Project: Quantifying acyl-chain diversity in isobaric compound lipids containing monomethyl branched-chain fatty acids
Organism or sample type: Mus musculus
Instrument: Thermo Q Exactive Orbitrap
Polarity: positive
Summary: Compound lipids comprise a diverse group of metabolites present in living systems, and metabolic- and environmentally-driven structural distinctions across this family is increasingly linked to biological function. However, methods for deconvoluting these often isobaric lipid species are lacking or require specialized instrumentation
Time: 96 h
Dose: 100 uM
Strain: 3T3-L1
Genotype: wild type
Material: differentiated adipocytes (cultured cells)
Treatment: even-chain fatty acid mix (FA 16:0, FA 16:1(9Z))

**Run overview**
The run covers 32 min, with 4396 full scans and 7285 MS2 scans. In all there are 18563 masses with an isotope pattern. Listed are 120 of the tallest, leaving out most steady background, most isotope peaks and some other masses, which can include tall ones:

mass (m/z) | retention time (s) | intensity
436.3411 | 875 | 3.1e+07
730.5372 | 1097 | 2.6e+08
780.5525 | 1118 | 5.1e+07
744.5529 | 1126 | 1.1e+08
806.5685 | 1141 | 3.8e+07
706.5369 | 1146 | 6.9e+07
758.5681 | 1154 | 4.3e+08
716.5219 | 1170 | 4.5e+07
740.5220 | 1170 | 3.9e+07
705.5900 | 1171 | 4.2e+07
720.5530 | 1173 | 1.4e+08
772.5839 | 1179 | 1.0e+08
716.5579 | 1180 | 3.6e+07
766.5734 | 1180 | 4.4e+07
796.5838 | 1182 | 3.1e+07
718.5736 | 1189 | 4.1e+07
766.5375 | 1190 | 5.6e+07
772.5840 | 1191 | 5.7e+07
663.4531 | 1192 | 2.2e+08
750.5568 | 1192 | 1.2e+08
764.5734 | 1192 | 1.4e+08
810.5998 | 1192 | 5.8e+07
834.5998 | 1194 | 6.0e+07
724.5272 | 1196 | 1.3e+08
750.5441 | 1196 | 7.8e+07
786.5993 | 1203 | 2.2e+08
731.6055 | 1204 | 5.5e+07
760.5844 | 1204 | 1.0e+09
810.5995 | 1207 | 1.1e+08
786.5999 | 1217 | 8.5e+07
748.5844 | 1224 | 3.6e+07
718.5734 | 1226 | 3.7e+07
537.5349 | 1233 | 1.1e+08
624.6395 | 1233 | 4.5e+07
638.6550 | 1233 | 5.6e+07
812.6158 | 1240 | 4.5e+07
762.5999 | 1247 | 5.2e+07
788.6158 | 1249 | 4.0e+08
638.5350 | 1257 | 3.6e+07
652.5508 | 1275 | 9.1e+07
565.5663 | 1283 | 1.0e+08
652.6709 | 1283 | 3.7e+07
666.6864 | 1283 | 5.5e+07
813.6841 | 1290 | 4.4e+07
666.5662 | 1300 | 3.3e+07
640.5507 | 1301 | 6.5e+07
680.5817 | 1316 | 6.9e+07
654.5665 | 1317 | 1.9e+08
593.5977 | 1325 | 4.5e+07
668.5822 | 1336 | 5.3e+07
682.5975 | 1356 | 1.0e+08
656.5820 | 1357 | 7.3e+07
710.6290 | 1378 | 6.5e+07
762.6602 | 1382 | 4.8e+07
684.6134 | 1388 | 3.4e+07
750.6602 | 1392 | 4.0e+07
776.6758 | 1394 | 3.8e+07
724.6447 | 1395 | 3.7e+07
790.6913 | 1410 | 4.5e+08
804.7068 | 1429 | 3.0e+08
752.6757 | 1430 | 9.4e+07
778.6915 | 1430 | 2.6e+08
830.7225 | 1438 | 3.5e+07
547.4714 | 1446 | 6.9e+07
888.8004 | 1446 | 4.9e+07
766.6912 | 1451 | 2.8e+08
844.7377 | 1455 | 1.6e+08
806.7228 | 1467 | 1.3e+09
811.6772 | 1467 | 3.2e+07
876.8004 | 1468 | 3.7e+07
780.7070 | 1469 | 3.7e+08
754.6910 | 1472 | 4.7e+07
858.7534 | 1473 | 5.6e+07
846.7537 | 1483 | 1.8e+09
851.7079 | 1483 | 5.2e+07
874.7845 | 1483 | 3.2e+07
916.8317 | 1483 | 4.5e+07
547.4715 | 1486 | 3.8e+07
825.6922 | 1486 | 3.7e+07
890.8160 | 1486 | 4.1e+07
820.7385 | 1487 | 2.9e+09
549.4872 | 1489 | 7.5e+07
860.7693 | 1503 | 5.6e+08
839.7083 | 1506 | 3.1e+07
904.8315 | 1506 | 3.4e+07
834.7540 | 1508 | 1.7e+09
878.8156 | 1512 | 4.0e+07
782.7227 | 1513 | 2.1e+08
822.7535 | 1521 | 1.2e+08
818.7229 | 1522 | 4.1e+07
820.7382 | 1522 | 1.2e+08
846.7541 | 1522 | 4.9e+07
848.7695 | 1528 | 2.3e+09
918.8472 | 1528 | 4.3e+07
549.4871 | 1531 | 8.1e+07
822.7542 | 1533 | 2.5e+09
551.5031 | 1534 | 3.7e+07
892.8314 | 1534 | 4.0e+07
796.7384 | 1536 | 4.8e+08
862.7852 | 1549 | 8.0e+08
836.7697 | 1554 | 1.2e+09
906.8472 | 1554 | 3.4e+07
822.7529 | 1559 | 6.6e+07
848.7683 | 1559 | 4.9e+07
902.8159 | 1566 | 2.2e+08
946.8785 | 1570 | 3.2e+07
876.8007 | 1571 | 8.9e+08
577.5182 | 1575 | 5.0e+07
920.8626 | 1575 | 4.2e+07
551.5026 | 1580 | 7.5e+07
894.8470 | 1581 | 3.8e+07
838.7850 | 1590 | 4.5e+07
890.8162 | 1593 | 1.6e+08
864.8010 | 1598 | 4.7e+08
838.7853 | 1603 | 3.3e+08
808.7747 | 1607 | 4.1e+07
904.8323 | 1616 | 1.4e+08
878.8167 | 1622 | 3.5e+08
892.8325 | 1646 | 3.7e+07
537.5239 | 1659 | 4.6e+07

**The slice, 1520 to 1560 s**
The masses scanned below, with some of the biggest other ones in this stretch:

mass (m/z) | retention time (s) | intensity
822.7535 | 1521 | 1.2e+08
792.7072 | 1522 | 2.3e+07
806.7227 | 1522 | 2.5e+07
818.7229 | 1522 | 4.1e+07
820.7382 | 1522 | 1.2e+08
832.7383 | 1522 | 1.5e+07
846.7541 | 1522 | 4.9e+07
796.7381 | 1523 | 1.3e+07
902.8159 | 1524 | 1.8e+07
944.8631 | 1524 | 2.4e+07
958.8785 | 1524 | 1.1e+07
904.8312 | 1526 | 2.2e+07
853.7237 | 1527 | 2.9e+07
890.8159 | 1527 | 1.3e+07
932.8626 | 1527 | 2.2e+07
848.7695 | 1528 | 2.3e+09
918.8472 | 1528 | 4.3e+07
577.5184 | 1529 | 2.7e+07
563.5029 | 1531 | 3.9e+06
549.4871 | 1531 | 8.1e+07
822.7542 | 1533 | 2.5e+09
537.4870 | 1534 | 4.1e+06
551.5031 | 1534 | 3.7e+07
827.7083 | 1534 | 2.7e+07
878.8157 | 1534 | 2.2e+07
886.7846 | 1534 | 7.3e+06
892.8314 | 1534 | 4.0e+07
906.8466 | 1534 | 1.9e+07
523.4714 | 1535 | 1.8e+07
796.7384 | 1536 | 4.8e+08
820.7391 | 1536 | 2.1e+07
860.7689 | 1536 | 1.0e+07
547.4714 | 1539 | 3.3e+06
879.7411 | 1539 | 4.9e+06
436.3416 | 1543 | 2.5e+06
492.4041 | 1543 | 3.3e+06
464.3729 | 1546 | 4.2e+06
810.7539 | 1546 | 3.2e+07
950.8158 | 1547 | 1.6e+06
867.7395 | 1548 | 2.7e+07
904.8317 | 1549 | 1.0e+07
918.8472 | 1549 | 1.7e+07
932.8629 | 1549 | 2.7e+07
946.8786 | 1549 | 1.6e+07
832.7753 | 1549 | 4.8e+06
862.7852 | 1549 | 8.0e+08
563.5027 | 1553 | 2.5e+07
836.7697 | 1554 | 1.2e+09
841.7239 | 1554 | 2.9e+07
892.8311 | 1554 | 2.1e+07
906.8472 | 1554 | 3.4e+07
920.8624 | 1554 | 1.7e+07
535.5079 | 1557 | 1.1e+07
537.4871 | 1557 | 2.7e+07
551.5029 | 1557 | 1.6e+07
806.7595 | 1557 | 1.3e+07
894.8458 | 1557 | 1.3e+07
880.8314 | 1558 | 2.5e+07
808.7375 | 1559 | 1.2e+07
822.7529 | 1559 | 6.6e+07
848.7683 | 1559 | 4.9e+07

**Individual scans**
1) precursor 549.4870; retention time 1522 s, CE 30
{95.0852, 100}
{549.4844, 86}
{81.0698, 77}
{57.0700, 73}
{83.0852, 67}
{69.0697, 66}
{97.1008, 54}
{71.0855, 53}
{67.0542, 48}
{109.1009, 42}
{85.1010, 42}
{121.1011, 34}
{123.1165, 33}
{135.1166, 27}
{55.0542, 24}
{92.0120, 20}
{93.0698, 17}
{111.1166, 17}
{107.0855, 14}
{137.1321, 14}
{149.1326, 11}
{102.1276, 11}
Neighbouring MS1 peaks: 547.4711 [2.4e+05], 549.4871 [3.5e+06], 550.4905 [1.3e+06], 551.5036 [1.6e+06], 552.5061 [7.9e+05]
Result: Likely formula C35H66O5 ([M+H-H2O]+, ion C35H65O4+). Estimated probability 0.97. Likely class: Glycerolipids.
Peak formulas, by exact mass:
  55.0542 C4H7+
  57.0700 C4H9+
  67.0542 C5H7+
  69.0697 C5H9+
  71.0855 C5H11+
  81.0698 C6H9+
  83.0852 C6H11+
  85.1010 C6H13+
  93.0698 C7H9+
  95.0852 C7H11+
  97.1008 C7H13+
  107.0855 C8H11+
  109.1009 C8H13+
  111.1166 C8H15+
  121.1011 C9H13+
  123.1165 C9H15+
  135.1166 C10H15+
  137.1321 C10H17+
  149.1326 C11H17+
  549.4844 precursor

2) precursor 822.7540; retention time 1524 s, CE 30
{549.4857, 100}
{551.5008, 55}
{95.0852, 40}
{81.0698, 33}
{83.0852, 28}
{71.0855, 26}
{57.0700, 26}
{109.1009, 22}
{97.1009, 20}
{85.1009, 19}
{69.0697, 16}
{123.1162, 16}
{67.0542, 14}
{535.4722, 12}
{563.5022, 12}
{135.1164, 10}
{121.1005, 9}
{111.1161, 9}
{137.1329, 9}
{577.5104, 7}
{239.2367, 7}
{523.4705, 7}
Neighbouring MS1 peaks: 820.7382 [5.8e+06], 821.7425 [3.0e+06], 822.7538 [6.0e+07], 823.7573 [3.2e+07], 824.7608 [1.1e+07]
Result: Lipid: TG 48:1 (C51H96O6, [M+NH4]+). Only the total of carbons and double bonds is known.
Peak formulas, by exact mass:
  57.0700 C4H9+
  67.0542 C5H7+
  69.0697 C5H9+
  71.0855 C5H11+
  81.0698 C6H9+
  83.0852 C6H11+
  85.1009 C6H13+
  95.0852 C7H11+
  97.1009 C7H13+
  109.1009 C8H13+
  111.1161 C8H15+
  121.1005 C9H13+
  123.1162 C9H15+
  135.1164 C10H15+
  137.1329 C10H17+
  239.2367 C16H31O+
  523.4705 C33H63O4+
  535.4722 C34H63O4+
  549.4857 C35H65O4+
  551.5008 C35H67O4+
  563.5022 C36H67O4+

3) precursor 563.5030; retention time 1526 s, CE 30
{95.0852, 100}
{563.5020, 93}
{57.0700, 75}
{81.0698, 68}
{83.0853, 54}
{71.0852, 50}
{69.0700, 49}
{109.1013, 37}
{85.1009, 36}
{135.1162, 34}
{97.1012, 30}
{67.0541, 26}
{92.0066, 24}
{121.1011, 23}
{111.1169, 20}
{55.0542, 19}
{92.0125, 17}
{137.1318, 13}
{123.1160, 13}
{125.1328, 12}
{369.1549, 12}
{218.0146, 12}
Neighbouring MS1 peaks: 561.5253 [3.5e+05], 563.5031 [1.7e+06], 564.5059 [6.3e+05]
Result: Ion formula C36H67O4+; adduct and structure open. Estimated probability 0.99. Likely class: Glycerolipids.
Peak formulas, by exact mass:
  55.0542 C4H7+
  57.0700 C4H9+
  67.0541 C5H7+
  69.0700 C5H9+
  71.0852 C5H11+
  81.0698 C6H9+
  83.0853 C6H11+
  85.1009 C6H13+
  95.0852 C7H11+
  97.1012 C7H13+
  109.1013 C8H13+
  111.1169 C8H15+
  121.1011 C9H13+
  123.1160 C9H15+
  125.1328 C9H17+
  135.1162 C10H15+
  137.1318 C10H17+
  563.5020 precursor

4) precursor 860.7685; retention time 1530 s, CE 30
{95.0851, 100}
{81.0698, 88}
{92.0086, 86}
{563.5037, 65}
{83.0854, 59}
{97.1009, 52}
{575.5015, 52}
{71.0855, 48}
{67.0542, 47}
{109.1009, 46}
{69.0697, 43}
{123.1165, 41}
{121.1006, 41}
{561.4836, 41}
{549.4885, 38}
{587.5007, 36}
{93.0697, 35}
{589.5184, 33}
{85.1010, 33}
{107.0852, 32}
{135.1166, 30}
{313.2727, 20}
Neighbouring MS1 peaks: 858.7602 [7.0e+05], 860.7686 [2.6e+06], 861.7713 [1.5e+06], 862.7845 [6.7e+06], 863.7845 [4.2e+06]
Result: [M+NH4]+ of TG 51:3, C54H98O6 (rule-based lipid annotation). Sum composition; the individual chains are not resolved.
Peak formulas, by exact mass:
  67.0542 C5H7+
  69.0697 C5H9+
  71.0855 C5H11+
  81.0698 C6H9+
  83.0854 C6H11+
  85.1010 C6H13+
  93.0697 C7H9+
  95.0851 C7H11+
  97.1009 C7H13+
  107.0852 C8H11+
  109.1009 C8H13+
  121.1006 C9H13+
  123.1165 C9H15+
  135.1166 C10H15+
  313.2727 C19H37O3+
  563.5037 C36H67O4+
  575.5015 C37H67O4+
  587.5007 C38H67O4+
  589.5184 C38H69O4+

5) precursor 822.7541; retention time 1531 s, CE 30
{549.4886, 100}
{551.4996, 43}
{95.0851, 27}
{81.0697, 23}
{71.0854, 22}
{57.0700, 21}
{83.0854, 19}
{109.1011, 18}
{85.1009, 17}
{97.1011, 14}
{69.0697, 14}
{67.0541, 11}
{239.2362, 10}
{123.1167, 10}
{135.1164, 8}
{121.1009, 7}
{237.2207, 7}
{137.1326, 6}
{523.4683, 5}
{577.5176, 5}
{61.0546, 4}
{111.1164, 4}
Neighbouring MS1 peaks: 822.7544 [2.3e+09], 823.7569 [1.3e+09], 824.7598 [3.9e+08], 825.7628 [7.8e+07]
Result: Level 3: TG 48:1 | C51H96O6 | [M+NH4]+.
Peak formulas, by exact mass:
  57.0700 C4H9+
  67.0541 C5H7+
  69.0697 C5H9+
  71.0854 C5H11+
  81.0697 C6H9+
  83.0854 C6H11+
  85.1009 C6H13+
  95.0851 C7H11+
  97.1011 C7H13+
  109.1011 C8H13+
  111.1164 C8H15+
  121.1009 C9H13+
  123.1167 C9H15+
  135.1164 C10H15+
  137.1326 C10H17+
  237.2207 C16H29O+
  239.2362 C16H31O+
  577.5176 C37H69O4+

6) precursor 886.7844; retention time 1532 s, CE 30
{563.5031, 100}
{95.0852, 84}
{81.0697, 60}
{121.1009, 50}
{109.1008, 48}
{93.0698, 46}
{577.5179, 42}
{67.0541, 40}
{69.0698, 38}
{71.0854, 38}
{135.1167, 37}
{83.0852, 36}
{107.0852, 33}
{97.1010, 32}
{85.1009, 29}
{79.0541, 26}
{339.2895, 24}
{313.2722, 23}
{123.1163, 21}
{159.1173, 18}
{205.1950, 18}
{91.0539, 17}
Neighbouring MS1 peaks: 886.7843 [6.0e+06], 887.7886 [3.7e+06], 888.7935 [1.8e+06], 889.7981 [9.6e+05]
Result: Ion formula probably C56H104NO6+.
Peak formulas, by exact mass:
  67.0541 C5H7+
  69.0698 C5H9+
  71.0854 C5H11+
  79.0541 C6H7+
  81.0697 C6H9+
  83.0852 C6H11+
  85.1009 C6H13+
  91.0539 C7H7+
  93.0698 C7H9+
  95.0852 C7H11+
  97.1010 C7H13+
  107.0852 C8H11+
  109.1008 C8H13+
  121.1009 C9H13+
  123.1163 C9H15+
  135.1167 C10H15+
  159.1173 C12H15+
  205.1950 C15H25+
  313.2722 C19H37O3+
  339.2895 C21H39O3+
  563.5031 C36H67O4+
  577.5179 C37H69O4+

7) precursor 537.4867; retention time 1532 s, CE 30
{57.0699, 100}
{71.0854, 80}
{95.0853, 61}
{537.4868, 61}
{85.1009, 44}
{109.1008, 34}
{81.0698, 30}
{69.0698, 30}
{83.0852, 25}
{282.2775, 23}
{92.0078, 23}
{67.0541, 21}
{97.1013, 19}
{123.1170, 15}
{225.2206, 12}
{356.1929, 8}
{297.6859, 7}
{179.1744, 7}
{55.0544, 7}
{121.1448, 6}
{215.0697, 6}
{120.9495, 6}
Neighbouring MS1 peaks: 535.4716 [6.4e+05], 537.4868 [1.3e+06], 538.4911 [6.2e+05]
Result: Ion formula probably C34H65O4+.
Peak formulas, by exact mass:
  55.0544 C4H7+
  57.0699 C4H9+
  67.0541 C5H7+
  69.0698 C5H9+
  71.0854 C5H11+
  81.0698 C6H9+
  83.0852 C6H11+
  85.1009 C6H13+
  95.0853 C7H11+
  97.1013 C7H13+
  109.1008 C8H13+
  123.1170 C9H15+
  225.2206 C15H29O+
  537.4868 precursor

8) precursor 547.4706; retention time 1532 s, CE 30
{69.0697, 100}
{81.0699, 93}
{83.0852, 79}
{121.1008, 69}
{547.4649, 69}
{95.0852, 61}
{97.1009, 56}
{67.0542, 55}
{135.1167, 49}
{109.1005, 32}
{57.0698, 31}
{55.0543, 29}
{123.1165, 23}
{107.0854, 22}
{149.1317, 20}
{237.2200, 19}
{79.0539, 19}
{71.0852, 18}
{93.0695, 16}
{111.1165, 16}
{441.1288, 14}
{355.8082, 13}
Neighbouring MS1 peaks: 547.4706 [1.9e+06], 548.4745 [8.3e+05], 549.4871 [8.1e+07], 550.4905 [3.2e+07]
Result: Candidate ion formulas, none certain: C35H63O4+ 0.82. Assuming C35H63O4+: peaks explained: 237.2200 C16H29O+, 149.1317 C11H17+, 135.1167 C10H15+, 123.1165 C9H15+, 121.1008 C9H13+, 111.1165 C8H15+, 109.1005 C8H13+, 107.0854 C8H11+, 97.1009 C7H13+, 95.0852 C7H11+, 93.0695 C7H9+, 83.0852 C6H11+, 81.0699 C6H9+, 79.0539 C6H7+, 71.0852 C5H11+, 69.0697 C5H9+, 67.0542 C5H7+, 57.0698 C4H9+, 55.0543 C4H7+.

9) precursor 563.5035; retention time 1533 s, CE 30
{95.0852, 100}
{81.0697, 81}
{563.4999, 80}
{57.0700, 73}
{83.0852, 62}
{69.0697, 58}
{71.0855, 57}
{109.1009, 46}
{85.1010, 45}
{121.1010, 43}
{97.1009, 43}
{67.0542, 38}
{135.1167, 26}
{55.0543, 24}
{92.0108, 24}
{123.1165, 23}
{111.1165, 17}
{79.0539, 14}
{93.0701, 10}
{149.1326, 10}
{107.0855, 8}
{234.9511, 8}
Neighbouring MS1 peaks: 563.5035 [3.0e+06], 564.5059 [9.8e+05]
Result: Ion formula C36H67O4+; adduct and structure open. Estimated probability 0.99. Likely class: Glycerolipids.
Peak formulas, by exact mass:
  55.0543 C4H7+
  57.0700 C4H9+
  67.0542 C5H7+
  69.0697 C5H9+
  71.0855 C5H11+
  79.0539 C6H7+
  81.0697 C6H9+
  83.0852 C6H11+
  85.1010 C6H13+
  93.0701 C7H9+
  95.0852 C7H11+
  97.1009 C7H13+
  107.0855 C8H11+
  109.1009 C8H13+
  111.1165 C8H15+
  121.1010 C9H13+
  123.1165 C9H15+
  135.1167 C10H15+
  149.1326 C11H17+
  563.4999 precursor

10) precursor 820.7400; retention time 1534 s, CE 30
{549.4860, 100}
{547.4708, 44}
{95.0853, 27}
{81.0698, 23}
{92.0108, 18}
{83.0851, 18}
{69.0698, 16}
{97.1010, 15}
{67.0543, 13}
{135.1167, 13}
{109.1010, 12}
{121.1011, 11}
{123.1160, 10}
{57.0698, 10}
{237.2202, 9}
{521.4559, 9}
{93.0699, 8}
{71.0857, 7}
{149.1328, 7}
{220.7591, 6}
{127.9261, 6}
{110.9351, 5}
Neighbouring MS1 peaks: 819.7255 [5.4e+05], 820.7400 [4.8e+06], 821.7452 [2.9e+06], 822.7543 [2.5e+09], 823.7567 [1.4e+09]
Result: triacylglycerol; TG 48:2; C51H94O6; [M+NH4]+.
Peak formulas, by exact mass:
  57.0698 C4H9+
  67.0543 C5H7+
  69.0698 C5H9+
  71.0857 C5H11+
  81.0698 C6H9+
  83.0851 C6H11+
  93.0699 C7H9+
  95.0853 C7H11+
  97.1010 C7H13+
  109.1010 C8H13+
  121.1011 C9H13+
  123.1160 C9H15+
  135.1167 C10H15+
  149.1328 C11H17+
  237.2202 C16H29O+
  521.4559 C33H61O4+
  547.4708 C35H63O4+
  549.4860 C35H65O4+

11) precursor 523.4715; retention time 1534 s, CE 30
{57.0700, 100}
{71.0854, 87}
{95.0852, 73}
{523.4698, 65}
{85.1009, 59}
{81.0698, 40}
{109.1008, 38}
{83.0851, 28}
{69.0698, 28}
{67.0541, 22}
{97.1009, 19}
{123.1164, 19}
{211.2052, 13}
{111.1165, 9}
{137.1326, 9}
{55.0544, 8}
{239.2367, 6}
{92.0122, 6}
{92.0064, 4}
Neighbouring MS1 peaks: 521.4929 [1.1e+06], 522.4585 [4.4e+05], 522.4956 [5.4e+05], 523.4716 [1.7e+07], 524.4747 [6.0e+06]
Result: Ion formula C33H63O4+; adduct and structure open. Estimated probability 1.00. Likely class: Glycerolipids.
Peak formulas, by exact mass:
  55.0544 C4H7+
  57.0700 C4H9+
  67.0541 C5H7+
  69.0698 C5H9+
  71.0854 C5H11+
  81.0698 C6H9+
  83.0851 C6H11+
  85.1009 C6H13+
  95.0852 C7H11+
  97.1009 C7H13+
  109.1008 C8H13+
  111.1165 C8H15+
  123.1164 C9H15+
  137.1326 C10H17+
  211.2052 C14H27O+
  239.2367 C16H31O+
  523.4698 precursor

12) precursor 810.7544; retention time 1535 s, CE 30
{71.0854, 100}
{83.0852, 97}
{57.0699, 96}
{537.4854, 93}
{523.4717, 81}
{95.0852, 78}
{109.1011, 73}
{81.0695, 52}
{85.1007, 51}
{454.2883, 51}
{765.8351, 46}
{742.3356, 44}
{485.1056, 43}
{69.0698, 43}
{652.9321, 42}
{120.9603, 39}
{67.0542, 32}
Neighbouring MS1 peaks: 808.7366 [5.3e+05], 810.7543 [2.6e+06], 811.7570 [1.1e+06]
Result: Ion formula probably C50H100NO6+.
Peak formulas, by exact mass:
  57.0699 C4H9+
  67.0542 C5H7+
  69.0698 C5H9+
  71.0854 C5H11+
  81.0695 C6H9+
  83.0852 C6H11+
  85.1007 C6H13+
  95.0852 C7H11+
  109.1011 C8H13+
  523.4717 C33H63O4+
  537.4854 C34H65O4+

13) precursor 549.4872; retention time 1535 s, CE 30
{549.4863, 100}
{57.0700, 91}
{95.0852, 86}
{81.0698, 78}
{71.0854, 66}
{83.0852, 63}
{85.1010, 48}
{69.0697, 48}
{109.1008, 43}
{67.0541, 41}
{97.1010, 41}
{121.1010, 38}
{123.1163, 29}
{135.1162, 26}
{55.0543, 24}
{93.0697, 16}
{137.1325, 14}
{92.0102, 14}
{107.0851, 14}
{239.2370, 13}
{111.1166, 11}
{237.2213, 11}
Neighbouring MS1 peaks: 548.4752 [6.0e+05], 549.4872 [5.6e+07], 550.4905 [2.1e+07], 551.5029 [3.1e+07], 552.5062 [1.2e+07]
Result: Elutes with scan 2, whose fragments include this mass, so it may be a piece broken off in the ion source. From this scan alone: Ion formula C35H65O4+; adduct and structure open. Estimated probability 1.00. Likely class: Glycerolipids.
Peak formulas, by exact mass:
  55.0543 C4H7+
  57.0700 C4H9+
  67.0541 C5H7+
  69.0697 C5H9+
  71.0854 C5H11+
  81.0698 C6H9+
  83.0852 C6H11+
  85.1010 C6H13+
  93.0697 C7H9+
  95.0852 C7H11+
  97.1010 C7H13+
  107.0851 C8H11+
  109.1008 C8H13+
  111.1166 C8H15+
  121.1010 C9H13+
  123.1163 C9H15+
  135.1162 C10H15+
  137.1325 C10H17+
  237.2213 C16H29O+
  239.2370 C16H31O+
  549.4863 precursor

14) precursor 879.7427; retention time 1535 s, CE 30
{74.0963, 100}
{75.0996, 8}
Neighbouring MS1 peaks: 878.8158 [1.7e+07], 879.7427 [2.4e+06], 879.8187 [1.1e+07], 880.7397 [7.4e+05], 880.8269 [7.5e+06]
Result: Ion formula C55H100NaO6+; adduct and structure open. This scan alone may not settle the call. Much of the strong signal is not assigned to this ion. The spectrum may be mixed.

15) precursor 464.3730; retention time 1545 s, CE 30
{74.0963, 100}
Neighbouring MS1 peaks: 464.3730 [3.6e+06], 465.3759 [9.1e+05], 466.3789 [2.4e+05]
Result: Ion formula probably C28H50NO4+. Estimated probability 0.78.
Peak formulas, by exact mass:
  74.0963 C4H12N+

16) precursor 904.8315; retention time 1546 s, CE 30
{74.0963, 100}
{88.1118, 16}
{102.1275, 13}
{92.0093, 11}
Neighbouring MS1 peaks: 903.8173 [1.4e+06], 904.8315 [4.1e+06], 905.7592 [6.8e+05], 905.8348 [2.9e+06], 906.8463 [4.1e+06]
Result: Ion formula probably C57H110NO6+. Estimated probability 0.83.

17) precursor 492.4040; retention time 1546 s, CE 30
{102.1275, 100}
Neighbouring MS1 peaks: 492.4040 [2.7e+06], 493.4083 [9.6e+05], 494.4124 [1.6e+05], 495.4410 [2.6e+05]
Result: Ion formula probably C30H54NO4+. Estimated probability 0.81.

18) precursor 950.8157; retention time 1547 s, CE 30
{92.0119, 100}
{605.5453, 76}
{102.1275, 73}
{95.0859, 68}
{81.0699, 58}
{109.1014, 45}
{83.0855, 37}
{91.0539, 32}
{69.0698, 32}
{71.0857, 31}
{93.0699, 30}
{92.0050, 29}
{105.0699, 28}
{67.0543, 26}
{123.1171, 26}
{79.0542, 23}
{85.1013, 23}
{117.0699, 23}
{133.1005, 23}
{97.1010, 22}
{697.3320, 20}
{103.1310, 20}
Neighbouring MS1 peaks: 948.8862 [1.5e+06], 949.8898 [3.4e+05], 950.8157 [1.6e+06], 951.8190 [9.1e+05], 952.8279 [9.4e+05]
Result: Ion formula probably C61H108NO6+. Estimated probability 0.86.
Peak formulas, by exact mass:
  67.0543 C5H7+
  69.0698 C5H9+
  71.0857 C5H11+
  79.0542 C6H7+
  81.0699 C6H9+
  83.0855 C6H11+
  85.1013 C6H13+
  91.0539 C7H7+
  93.0699 C7H9+
  95.0859 C7H11+
  97.1010 C7H13+
  105.0699 C8H9+
  109.1014 C8H13+
  117.0699 C9H9+
  123.1171 C9H15+
  133.1005 C10H13+

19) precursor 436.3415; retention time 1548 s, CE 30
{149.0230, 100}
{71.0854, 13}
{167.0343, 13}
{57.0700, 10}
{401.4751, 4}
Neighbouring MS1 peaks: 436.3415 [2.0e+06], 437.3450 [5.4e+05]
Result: Likely formula C26H42O4 ([M+NH4]+, ion C26H46NO4+). Estimated probability 0.92. Likely class: Benzene and substituted derivatives.
Candidates for C26H42O4 [M+NH4]+, with the chance of each:
  Dinonyl phthalate, CCCCCCCCCOC(=O)c1ccccc1C(=O)OCCCCCCCCC: 0.11
  Octyl decyl phthalate, CCCCCCCCCCOC(=O)c1ccccc1C(=O)OCCCCCCCC: 0.05
  1-O-heptyl 2-O-undecyl benzene-1,2-dicarboxylate, CCCCCCCCCCCOC(=O)c1ccccc1C(=O)OCCCCCCC: 0.04
  bis(2-ethylheptyl) benzene-1,2-dicarboxylate, CCCCCC(CC)COC(=O)c1ccccc1C(=O)OCC(CC)CCCCC: 0.03
  not listed: 0.77
Peak formulas, by exact mass:
  57.0700 C4H9+
  71.0854 C5H11+
  149.0230 C8H5O3+
  167.0343 C8H7O4+

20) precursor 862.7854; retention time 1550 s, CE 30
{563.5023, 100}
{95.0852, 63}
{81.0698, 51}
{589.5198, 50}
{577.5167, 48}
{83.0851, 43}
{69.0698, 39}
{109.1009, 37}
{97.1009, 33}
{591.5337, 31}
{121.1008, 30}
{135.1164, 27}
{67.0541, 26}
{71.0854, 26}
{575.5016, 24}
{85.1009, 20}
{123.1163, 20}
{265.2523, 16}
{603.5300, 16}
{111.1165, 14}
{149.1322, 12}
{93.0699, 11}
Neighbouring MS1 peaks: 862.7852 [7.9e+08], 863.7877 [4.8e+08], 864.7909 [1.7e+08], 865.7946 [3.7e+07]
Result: Lipid: TG 51:2 (C54H100O6, [M+NH4]+).
Peak formulas, by exact mass:
  67.0541 C5H7+
  69.0698 C5H9+
  71.0854 C5H11+
  81.0698 C6H9+
  83.0851 C6H11+
  85.1009 C6H13+
  93.0699 C7H9+
  95.0852 C7H11+
  97.1009 C7H13+
  109.1009 C8H13+
  111.1165 C8H15+
  121.1008 C9H13+
  123.1163 C9H15+
  135.1164 C10H15+
  149.1322 C11H17+
  265.2523 C18H33O+
  563.5023 C36H67O4+
  575.5016 C37H67O4+
  577.5167 C37H69O4+
  591.5337 C38H71O4+

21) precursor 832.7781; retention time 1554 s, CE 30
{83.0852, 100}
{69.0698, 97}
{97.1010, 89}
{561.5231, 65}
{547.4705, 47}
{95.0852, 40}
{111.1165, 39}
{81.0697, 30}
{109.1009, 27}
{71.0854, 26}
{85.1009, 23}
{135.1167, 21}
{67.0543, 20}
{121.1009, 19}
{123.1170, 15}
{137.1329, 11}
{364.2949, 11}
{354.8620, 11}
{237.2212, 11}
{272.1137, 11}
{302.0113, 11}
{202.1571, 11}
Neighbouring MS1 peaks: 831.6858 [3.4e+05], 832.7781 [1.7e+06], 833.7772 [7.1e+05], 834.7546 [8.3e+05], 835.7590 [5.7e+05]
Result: Likely formula C53H98O5 ([M+NH4]+, ion C53H102NO5+). Estimated probability 0.89. Likely class: Glycerolipids.
Peak formulas, by exact mass:
  67.0543 C5H7+
  69.0698 C5H9+
  71.0854 C5H11+
  81.0697 C6H9+
  83.0852 C6H11+
  85.1009 C6H13+
  95.0852 C7H11+
  97.1010 C7H13+
  109.1009 C8H13+
  111.1165 C8H15+
  121.1009 C9H13+
  123.1170 C9H15+
  135.1167 C10H15+
  137.1329 C10H17+
  237.2212 C16H29O+
  547.4705 C35H63O4+
  561.5231 C37H69O3+

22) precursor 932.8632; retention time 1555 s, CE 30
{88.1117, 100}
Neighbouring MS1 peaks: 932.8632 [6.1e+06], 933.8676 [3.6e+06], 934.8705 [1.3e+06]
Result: Ion formula probably C59H114NO6+. Estimated probability 0.83.

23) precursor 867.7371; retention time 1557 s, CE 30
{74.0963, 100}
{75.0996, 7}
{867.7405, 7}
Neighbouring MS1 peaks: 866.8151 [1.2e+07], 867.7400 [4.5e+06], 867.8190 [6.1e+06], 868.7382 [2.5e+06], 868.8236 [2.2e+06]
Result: Comes out with scan 20, and together they fit one molecule, C54H100O6, as [M+NH4]+ there and [M+Na]+ here. So this ion is probably C54H100NaO6+.

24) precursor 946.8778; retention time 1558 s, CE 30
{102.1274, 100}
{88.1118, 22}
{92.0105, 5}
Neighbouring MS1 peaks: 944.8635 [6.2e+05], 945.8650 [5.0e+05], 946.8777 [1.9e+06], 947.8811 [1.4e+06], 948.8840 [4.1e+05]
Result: Ion formula probably C60H116NO6+. Estimated probability 0.83.

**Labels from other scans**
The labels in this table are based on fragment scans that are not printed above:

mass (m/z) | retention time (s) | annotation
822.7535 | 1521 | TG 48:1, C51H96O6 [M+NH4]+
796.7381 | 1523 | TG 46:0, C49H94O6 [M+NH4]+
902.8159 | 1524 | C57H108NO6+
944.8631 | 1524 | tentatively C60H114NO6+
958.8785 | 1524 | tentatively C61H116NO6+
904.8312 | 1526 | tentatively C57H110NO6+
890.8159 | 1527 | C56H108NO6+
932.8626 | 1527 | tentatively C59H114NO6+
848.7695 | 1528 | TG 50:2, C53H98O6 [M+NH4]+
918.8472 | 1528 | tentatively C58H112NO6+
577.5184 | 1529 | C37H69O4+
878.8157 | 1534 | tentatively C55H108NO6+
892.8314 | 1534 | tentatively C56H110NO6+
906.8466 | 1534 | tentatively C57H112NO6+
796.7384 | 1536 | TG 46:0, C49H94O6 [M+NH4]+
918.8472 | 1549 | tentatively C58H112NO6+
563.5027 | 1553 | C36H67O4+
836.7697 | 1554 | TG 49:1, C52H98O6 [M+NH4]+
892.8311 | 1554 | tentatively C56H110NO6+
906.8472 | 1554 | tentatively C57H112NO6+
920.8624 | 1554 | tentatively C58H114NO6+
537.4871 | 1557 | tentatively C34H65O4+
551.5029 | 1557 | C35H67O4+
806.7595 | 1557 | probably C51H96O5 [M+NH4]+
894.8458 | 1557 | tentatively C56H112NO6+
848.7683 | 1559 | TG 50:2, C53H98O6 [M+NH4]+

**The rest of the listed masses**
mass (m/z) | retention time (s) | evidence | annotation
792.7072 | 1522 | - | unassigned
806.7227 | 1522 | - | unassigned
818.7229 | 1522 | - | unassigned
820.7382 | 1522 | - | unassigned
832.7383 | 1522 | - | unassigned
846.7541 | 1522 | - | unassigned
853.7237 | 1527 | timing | probably [M+Na]+ of the molecule that gives 848.7695 (TG 50:2)
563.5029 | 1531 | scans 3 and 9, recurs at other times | C36H67O4+ (perhaps background, or a peak's tail)
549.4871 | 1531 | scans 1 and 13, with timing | C35H65O4+, probably an in-source fragment of the molecule that gives 822.7542 (TG 48:1)
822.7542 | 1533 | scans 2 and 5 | TG 48:1, C51H96O6 [M+NH4]+
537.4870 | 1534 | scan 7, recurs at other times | tentatively C34H65O4+ (perhaps background, or a peak's tail)
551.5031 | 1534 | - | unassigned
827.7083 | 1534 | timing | probably [M+Na]+ of the molecule that gives 822.7542 (TG 48:1)
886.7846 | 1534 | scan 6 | tentatively C56H104NO6+
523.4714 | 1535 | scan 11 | C33H63O4+
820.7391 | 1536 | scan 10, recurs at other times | TG 48:2, C51H94O6 [M+NH4]+ (perhaps background, or a peak's tail)
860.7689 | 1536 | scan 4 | TG 51:3, C54H98O6 [M+NH4]+
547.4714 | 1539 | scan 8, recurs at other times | unassigned (perhaps background, or a peak's tail)
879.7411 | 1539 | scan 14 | probably C55H100NaO6+ (the spectrum may be mixed)
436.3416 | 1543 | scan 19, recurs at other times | probably C26H42O4 [M+NH4]+ (perhaps background, or a peak's tail)
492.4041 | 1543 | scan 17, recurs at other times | tentatively C30H54NO4+ (perhaps background, or a peak's tail)
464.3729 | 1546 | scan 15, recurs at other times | tentatively C28H50NO4+ (perhaps background, or a peak's tail)
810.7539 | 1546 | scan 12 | tentatively C50H100NO6+
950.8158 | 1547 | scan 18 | tentatively C61H108NO6+
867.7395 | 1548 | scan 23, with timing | probably [M+Na]+ of the molecule that gives 862.7852 (TG 51:2)
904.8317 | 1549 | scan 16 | tentatively C57H110NO6+
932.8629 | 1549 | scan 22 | tentatively C59H114NO6+
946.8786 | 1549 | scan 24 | tentatively C60H116NO6+
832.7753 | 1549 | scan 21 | probably C53H98O5 [M+NH4]+
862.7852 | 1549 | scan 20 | TG 51:2, C54H100O6 [M+NH4]+
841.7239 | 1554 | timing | probably [M+Na]+ of the molecule that gives 836.7697 (TG 49:1)
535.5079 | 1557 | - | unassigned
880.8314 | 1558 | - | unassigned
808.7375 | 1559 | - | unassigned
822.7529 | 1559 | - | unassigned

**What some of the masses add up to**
- At 1528 s, 2 masses probably come from one molecule, TG 50:2 (C53H98O6): 848.7695 [M+NH4]+ and 853.7237 [M+Na]+.
- At 1533 s, 3 masses probably come from one molecule, TG 48:1 (C51H96O6): 822.7542 [M+NH4]+, 827.7083 [M+Na]+ and 549.4871 fragment.
- At 1549 s, 2 masses probably come from one molecule, TG 51:2 (C54H100O6): 862.7852 [M+NH4]+ and 867.7395 [M+Na]+.
- At 1554 s, 2 masses probably come from one molecule, TG 49:1 (C52H98O6): 836.7697 [M+NH4]+ and 841.7239 [M+Na]+.